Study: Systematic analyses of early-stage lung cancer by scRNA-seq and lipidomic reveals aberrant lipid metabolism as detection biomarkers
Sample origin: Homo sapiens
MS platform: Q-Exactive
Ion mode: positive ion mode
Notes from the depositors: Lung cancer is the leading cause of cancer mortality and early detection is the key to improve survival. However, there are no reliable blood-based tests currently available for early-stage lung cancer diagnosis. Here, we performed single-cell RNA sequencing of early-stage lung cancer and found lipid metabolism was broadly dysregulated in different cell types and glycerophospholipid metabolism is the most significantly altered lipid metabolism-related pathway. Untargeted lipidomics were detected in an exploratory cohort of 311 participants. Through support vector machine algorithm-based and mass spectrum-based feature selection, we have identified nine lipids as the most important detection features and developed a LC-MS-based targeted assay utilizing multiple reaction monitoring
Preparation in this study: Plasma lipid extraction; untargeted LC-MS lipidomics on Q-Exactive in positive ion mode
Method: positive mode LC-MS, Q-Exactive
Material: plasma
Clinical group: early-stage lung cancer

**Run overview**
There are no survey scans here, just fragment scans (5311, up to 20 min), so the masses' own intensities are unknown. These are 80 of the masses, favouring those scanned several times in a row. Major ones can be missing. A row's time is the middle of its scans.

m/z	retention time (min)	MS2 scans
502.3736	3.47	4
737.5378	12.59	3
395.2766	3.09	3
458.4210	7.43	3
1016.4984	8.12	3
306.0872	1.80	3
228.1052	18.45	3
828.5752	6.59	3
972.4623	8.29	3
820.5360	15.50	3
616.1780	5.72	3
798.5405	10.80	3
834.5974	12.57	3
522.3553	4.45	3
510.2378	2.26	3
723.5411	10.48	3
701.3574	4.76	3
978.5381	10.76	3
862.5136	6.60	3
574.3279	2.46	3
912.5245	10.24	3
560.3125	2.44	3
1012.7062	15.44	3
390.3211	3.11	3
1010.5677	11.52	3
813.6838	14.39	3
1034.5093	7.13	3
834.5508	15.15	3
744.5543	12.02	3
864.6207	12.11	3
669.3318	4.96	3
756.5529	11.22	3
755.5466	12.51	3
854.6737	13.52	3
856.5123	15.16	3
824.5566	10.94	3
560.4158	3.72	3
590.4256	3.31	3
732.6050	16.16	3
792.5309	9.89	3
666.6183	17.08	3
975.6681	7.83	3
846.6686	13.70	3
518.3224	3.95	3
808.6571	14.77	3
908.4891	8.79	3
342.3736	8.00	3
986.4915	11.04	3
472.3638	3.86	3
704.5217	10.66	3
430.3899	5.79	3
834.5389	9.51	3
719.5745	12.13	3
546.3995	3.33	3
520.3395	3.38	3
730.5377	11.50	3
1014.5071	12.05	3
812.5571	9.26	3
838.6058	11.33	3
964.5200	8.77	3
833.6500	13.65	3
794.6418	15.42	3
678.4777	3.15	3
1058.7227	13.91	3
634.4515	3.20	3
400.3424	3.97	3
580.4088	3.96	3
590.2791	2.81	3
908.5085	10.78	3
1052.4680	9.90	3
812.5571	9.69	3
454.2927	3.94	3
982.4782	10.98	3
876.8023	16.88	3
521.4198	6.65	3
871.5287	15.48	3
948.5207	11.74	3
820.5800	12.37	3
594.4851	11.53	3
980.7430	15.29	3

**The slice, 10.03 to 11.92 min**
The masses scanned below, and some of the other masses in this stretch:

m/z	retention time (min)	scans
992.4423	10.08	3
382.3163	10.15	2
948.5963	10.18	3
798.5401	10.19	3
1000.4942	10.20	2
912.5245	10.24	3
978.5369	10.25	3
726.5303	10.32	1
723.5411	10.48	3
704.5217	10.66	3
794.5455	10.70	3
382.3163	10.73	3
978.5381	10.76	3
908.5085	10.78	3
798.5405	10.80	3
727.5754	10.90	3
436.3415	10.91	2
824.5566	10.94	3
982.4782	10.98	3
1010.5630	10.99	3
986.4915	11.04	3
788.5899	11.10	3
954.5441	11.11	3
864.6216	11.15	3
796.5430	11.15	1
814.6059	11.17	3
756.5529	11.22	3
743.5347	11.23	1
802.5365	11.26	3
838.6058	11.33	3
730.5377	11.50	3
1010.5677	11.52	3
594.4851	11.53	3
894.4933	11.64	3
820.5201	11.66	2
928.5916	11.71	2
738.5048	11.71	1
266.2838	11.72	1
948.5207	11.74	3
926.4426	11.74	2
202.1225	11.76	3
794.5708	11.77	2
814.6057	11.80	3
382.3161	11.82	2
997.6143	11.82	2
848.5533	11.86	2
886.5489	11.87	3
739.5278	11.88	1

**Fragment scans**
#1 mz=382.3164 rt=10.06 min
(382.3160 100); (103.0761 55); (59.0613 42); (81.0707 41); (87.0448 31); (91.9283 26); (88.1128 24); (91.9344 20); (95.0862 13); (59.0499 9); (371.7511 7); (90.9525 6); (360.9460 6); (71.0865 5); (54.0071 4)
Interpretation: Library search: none. Tentative formulas, best first: C20H40N5O2+, score 0.09. By mass alone: 95.0862 C7H11+, 88.1128 C5H14N+, 87.0448 C4H7O2+, 81.0707 C6H9+, 71.0865 C5H11+, 59.0613 C2H7N2+, 59.0499 C3H7O+.

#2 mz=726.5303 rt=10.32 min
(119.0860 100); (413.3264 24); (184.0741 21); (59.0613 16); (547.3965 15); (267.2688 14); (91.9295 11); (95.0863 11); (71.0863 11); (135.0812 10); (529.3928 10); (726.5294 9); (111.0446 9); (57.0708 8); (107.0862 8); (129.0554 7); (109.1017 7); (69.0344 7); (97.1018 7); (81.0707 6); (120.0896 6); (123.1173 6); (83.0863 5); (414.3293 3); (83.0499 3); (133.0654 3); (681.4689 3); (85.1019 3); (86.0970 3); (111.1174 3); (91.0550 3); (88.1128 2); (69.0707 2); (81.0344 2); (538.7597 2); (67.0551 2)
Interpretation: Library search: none. No formula scored well. By mass alone: 123.1173 C9H15+, 119.0860 C9H11+, 109.1017 C8H13+, 107.0862 C8H11+, 97.1018 C7H13+, 95.0863 C7H11+, 83.0863 C6H11+, 81.0707 C6H9+, 71.0863 C5H11+, 69.0344 C4H5O+, 59.0613 C2H7N2+, 57.0708 C4H9+.

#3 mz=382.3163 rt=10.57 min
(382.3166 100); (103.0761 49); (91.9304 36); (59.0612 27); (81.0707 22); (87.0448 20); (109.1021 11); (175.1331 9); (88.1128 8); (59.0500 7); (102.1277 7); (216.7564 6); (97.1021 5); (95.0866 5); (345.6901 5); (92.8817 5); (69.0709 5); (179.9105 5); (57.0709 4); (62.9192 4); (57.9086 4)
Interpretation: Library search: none. No formula scored well. By mass alone: 109.1021 C8H13+, 102.1277 C6H16N+, 97.1021 C7H13+, 95.0866 C7H11+, 88.1128 C5H14N+, 87.0448 C4H7O2+, 81.0707 C6H9+, 69.0709 C5H9+, 59.0612 C2H7N2+, 59.0500 C3H7O+, 57.0709 C4H9+.

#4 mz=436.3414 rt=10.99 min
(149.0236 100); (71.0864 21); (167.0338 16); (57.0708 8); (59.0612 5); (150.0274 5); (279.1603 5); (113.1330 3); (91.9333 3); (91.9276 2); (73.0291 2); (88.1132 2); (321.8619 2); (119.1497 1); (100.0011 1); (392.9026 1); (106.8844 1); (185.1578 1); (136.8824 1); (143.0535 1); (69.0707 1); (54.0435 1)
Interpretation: Ion C26H46NO4+, likely [M+NH4]+ of C26H42O4; structure open. Confidence 0.91. Class: Benzene and substituted derivatives.
Fragment ions:
  m/z 57.0708 C4H9+
  m/z 71.0864 C5H11+
  m/z 149.0236 C8H5O3+
  m/z 167.0338 C8H7O4+
  m/z 279.1603 C16H23O4+
Possible structures for C26H42O4 [M+NH4]+ (probability):
  Dinonyl phthalate, CCCCCCCCCOC(=O)c1ccccc1C(=O)OCCCCCCCCC (0.11)
  Octyl decyl phthalate, CCCCCCCCCCOC(=O)c1ccccc1C(=O)OCCCCCCCC (0.05)
  1-O-heptyl 2-O-undecyl benzene-1,2-dicarboxylate, CCCCCCCCCCCOC(=O)c1ccccc1C(=O)OCCCCCCC (0.04)
  bis(2-ethylheptyl) benzene-1,2-dicarboxylate, CCCCCC(CC)COC(=O)c1ccccc1C(=O)OCC(CC)CCCCC (0.03)
  something else (0.77)

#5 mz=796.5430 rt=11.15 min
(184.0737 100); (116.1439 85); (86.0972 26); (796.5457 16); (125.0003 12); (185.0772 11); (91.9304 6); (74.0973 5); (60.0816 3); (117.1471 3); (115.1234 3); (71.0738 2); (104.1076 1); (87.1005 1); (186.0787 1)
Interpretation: Tentative composition C42H80NNaO9P+. Another ion of the same compound would help confirm this. Confidence 0.76.
Fragment ions:
  m/z 74.0973 C4H12N+
  m/z 86.0972 C5H12N+
  m/z 116.1439 C7H18N+
  m/z 796.5457 precursor

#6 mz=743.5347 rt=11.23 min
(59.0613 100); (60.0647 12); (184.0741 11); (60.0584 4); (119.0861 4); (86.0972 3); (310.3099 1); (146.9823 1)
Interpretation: Tentatively the lipid PC 32:4 (C40H72NO8P, [M+NH4]+). Confidence 0.59.
Fragment ions:
  m/z 59.0613 C2H7N2+
  m/z 119.0861 C9H11+

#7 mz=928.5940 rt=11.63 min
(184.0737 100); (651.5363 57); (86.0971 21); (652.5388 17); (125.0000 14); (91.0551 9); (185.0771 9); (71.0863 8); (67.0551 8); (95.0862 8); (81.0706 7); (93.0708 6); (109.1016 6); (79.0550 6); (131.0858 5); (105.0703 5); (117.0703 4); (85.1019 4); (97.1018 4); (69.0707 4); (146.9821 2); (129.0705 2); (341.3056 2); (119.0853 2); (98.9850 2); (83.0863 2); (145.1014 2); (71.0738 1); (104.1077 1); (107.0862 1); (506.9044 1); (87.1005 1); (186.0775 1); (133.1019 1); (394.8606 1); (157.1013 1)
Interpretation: Tentative composition C49H87NO13P+. This scan alone may not settle the call. Confidence 0.80.
Fragment ions:
  m/z 67.0551 C5H7+
  m/z 71.0863 C5H11+
  m/z 79.0550 C6H7+
  m/z 81.0706 C6H9+
  m/z 85.1019 C6H13+
  m/z 91.0551 C7H7+
  m/z 93.0708 C7H9+
  m/z 95.0862 C7H11+
  m/z 105.0703 C8H9+
  m/z 109.1016 C8H13+
  m/z 117.0703 C9H9+
  m/z 125.0000 C2H6O4P+
  m/z 131.0858 C10H11+

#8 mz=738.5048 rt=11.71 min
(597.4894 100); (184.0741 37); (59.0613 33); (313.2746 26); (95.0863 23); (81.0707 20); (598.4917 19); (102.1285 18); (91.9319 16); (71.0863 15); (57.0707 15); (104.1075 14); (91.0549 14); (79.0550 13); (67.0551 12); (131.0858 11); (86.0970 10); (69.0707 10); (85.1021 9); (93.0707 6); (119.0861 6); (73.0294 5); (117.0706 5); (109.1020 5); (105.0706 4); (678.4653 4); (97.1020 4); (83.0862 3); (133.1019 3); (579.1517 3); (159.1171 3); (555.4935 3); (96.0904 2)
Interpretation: The ion is C41H73NO8P+. Confidence 0.98. Class: Glycerophospholipids.
Fragment ions:
  m/z 57.0707 C4H9+
  m/z 67.0551 C5H7+
  m/z 69.0707 C5H9+
  m/z 71.0863 C5H11+
  m/z 73.0294 C3H5O2+
  m/z 79.0550 C6H7+
  m/z 81.0707 C6H9+
  m/z 85.1021 C6H13+
  m/z 86.0970 C5H12N+
  m/z 91.0549 C7H7+
  m/z 93.0707 C7H9+
  m/z 95.0863 C7H11+
  m/z 102.1285 C6H16N+
  m/z 104.1075 C5H14NO+
  m/z 105.0706 C8H9+
  m/z 109.1020 C8H13+
  m/z 117.0706 C9H9+
  m/z 119.0861 C9H11+
  m/z 131.0858 C10H11+
  m/z 313.2746 C19H37O3+

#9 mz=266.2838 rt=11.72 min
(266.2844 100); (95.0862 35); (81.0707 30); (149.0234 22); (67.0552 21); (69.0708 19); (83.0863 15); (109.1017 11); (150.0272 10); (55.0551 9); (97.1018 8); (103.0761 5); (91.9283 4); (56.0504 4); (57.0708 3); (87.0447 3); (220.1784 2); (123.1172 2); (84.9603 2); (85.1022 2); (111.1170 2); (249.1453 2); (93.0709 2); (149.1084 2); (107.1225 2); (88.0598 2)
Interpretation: Ion C18H36N+, likely [M+H]+ of C18H35N; structure open. Confidence 0.72.
Fragment ions:
  m/z 55.0551 C4H7+
  m/z 56.0504 C3H6N+
  m/z 57.0708 C4H9+
  m/z 67.0552 C5H7+
  m/z 69.0708 C5H9+
  m/z 81.0707 C6H9+
  m/z 83.0863 C6H11+
  m/z 85.1022 C6H13+
  m/z 93.0709 C7H9+
  m/z 95.0862 C7H11+
  m/z 97.1018 C7H13+
  m/z 109.1017 C8H13+
  m/z 111.1170 C8H15+
  m/z 123.1172 C9H15+
  m/z 266.2844 precursor
Possible structures for C18H35N [M+H]+ (probability):
  octadeca-9,12-dien-1-amine, CCCCCC=CCC=CCCCCCCCCN (0.15)
  something else (0.85)

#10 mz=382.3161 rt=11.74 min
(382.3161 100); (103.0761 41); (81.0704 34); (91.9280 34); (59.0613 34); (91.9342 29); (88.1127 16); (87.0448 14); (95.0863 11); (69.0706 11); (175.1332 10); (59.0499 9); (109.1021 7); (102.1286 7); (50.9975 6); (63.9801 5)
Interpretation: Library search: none. No formula scored well. By mass alone: 109.1021 C8H13+, 102.1286 C6H16N+, 95.0863 C7H11+, 88.1127 C5H14N+, 87.0448 C4H7O2+, 81.0704 C6H9+, 69.0706 C5H9+, 59.0613 C2H7N2+, 59.0499 C3H7O+.

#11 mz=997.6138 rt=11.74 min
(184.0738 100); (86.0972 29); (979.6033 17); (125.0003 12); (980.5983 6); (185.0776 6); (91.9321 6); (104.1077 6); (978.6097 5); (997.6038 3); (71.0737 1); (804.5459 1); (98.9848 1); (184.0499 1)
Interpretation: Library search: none. No formula scored well. By mass alone: 104.1077 C5H14NO+, 86.0972 C5H12N+.

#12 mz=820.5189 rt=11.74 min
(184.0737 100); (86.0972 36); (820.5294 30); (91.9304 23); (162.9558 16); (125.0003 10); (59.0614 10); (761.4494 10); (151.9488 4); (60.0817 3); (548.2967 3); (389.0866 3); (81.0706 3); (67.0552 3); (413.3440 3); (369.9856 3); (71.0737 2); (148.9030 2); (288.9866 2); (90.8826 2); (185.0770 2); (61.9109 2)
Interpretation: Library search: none. No formula scored well. By mass alone: 86.0972 C5H12N+, 59.0614 C2H7N2+.

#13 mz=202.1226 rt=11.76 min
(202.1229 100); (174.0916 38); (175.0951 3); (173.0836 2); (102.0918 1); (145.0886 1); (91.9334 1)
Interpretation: [M+H]+ of C13H15NO; best candidate, uncertain: 6-ethoxy-2,4-dimethylquinoline, CCOc1ccc2nc(C)cc(C)c2c1. Confidence 0.66.
Fragment ions:
  m/z 174.0916 C11H12NO+
  m/z 202.1229 precursor
Possible structures for C13H15NO [M+H]+ (probability):
  6-ethoxy-2,4-dimethylquinoline, CCOc1ccc2nc(C)cc(C)c2c1 (0.66)
  something else (0.34)

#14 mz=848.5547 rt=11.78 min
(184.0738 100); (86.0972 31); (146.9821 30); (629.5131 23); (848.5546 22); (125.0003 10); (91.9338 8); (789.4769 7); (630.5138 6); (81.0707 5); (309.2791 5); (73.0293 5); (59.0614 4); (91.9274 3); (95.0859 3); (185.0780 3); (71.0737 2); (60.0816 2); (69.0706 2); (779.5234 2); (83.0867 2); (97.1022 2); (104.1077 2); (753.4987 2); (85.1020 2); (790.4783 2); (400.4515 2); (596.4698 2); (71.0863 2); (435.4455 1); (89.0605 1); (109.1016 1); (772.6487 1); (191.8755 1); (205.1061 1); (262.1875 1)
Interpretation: Tentative composition C46H84KNO8P+. Another ion of the same compound would help confirm this. Confidence 0.51.
Fragment ions:
  m/z 73.0293 C3H5O2+
  m/z 81.0707 C6H9+
  m/z 86.0972 C5H12N+
  m/z 309.2791 C20H37O2+
  m/z 848.5546 precursor

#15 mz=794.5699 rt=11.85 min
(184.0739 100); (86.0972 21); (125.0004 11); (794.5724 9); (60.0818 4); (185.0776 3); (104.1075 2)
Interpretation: Tentative composition C45H81NO8P+. Confidence 0.62.
Fragment ions:
  m/z 60.0818 C3H10N+
  m/z 86.0972 C5H12N+
  m/z 125.0004 C2H6O4P+
  m/z 794.5724 precursor

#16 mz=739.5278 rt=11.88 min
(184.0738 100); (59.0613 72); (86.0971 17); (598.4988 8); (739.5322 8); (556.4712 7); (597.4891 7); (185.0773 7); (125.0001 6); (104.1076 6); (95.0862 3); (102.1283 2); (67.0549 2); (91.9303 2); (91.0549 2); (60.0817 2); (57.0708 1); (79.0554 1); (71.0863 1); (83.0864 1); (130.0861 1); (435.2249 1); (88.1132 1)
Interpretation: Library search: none. No formula scored well. By mass alone: 104.1076 C5H14NO+, 86.0971 C5H12N+, 59.0613 C2H7N2+.

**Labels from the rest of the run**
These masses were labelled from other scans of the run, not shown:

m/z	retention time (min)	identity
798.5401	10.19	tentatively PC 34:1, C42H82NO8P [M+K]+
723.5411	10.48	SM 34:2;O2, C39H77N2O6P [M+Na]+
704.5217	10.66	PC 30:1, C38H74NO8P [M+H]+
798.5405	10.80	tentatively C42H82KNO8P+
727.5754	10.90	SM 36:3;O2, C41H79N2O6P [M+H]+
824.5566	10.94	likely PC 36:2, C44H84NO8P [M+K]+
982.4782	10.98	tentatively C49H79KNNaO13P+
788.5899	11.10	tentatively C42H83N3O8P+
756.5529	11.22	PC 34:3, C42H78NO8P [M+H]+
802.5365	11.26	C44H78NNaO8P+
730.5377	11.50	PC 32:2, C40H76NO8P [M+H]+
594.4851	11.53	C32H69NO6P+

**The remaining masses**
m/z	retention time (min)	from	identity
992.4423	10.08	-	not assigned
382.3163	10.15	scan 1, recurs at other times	not assigned (perhaps background, or a peak's tail)
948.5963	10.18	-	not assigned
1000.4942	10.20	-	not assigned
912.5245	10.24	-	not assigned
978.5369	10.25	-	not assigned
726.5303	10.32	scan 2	not assigned
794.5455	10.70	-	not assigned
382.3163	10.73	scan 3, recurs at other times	not assigned (perhaps background, or a peak's tail)
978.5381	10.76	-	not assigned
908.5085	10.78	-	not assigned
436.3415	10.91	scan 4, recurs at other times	probably C26H42O4 [M+NH4]+ (perhaps background, or a peak's tail)
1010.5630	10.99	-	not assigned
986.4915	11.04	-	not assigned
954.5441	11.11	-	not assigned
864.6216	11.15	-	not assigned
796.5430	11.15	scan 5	tentatively C42H80NNaO9P+
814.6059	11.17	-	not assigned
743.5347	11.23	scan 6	tentatively PC 32:4, C40H72NO8P [M+NH4]+
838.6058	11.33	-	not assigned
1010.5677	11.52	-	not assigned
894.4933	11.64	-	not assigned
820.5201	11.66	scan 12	not assigned
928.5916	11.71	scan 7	tentatively C49H87NO13P+
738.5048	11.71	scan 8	C41H73NO8P+
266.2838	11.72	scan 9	probably C18H35N [M+H]+
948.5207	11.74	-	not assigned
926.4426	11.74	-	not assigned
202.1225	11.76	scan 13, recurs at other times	tentatively 6-ethoxy-2,4-dimethylquinoline, C13H15NO [M+H]+ (perhaps background, or a peak's tail)
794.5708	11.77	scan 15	tentatively C45H81NO8P+
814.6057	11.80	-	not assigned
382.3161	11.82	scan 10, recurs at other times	not assigned (perhaps background, or a peak's tail)
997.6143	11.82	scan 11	not assigned
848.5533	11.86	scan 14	tentatively C46H84KNO8P+
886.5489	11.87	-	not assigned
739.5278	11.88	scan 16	not assigned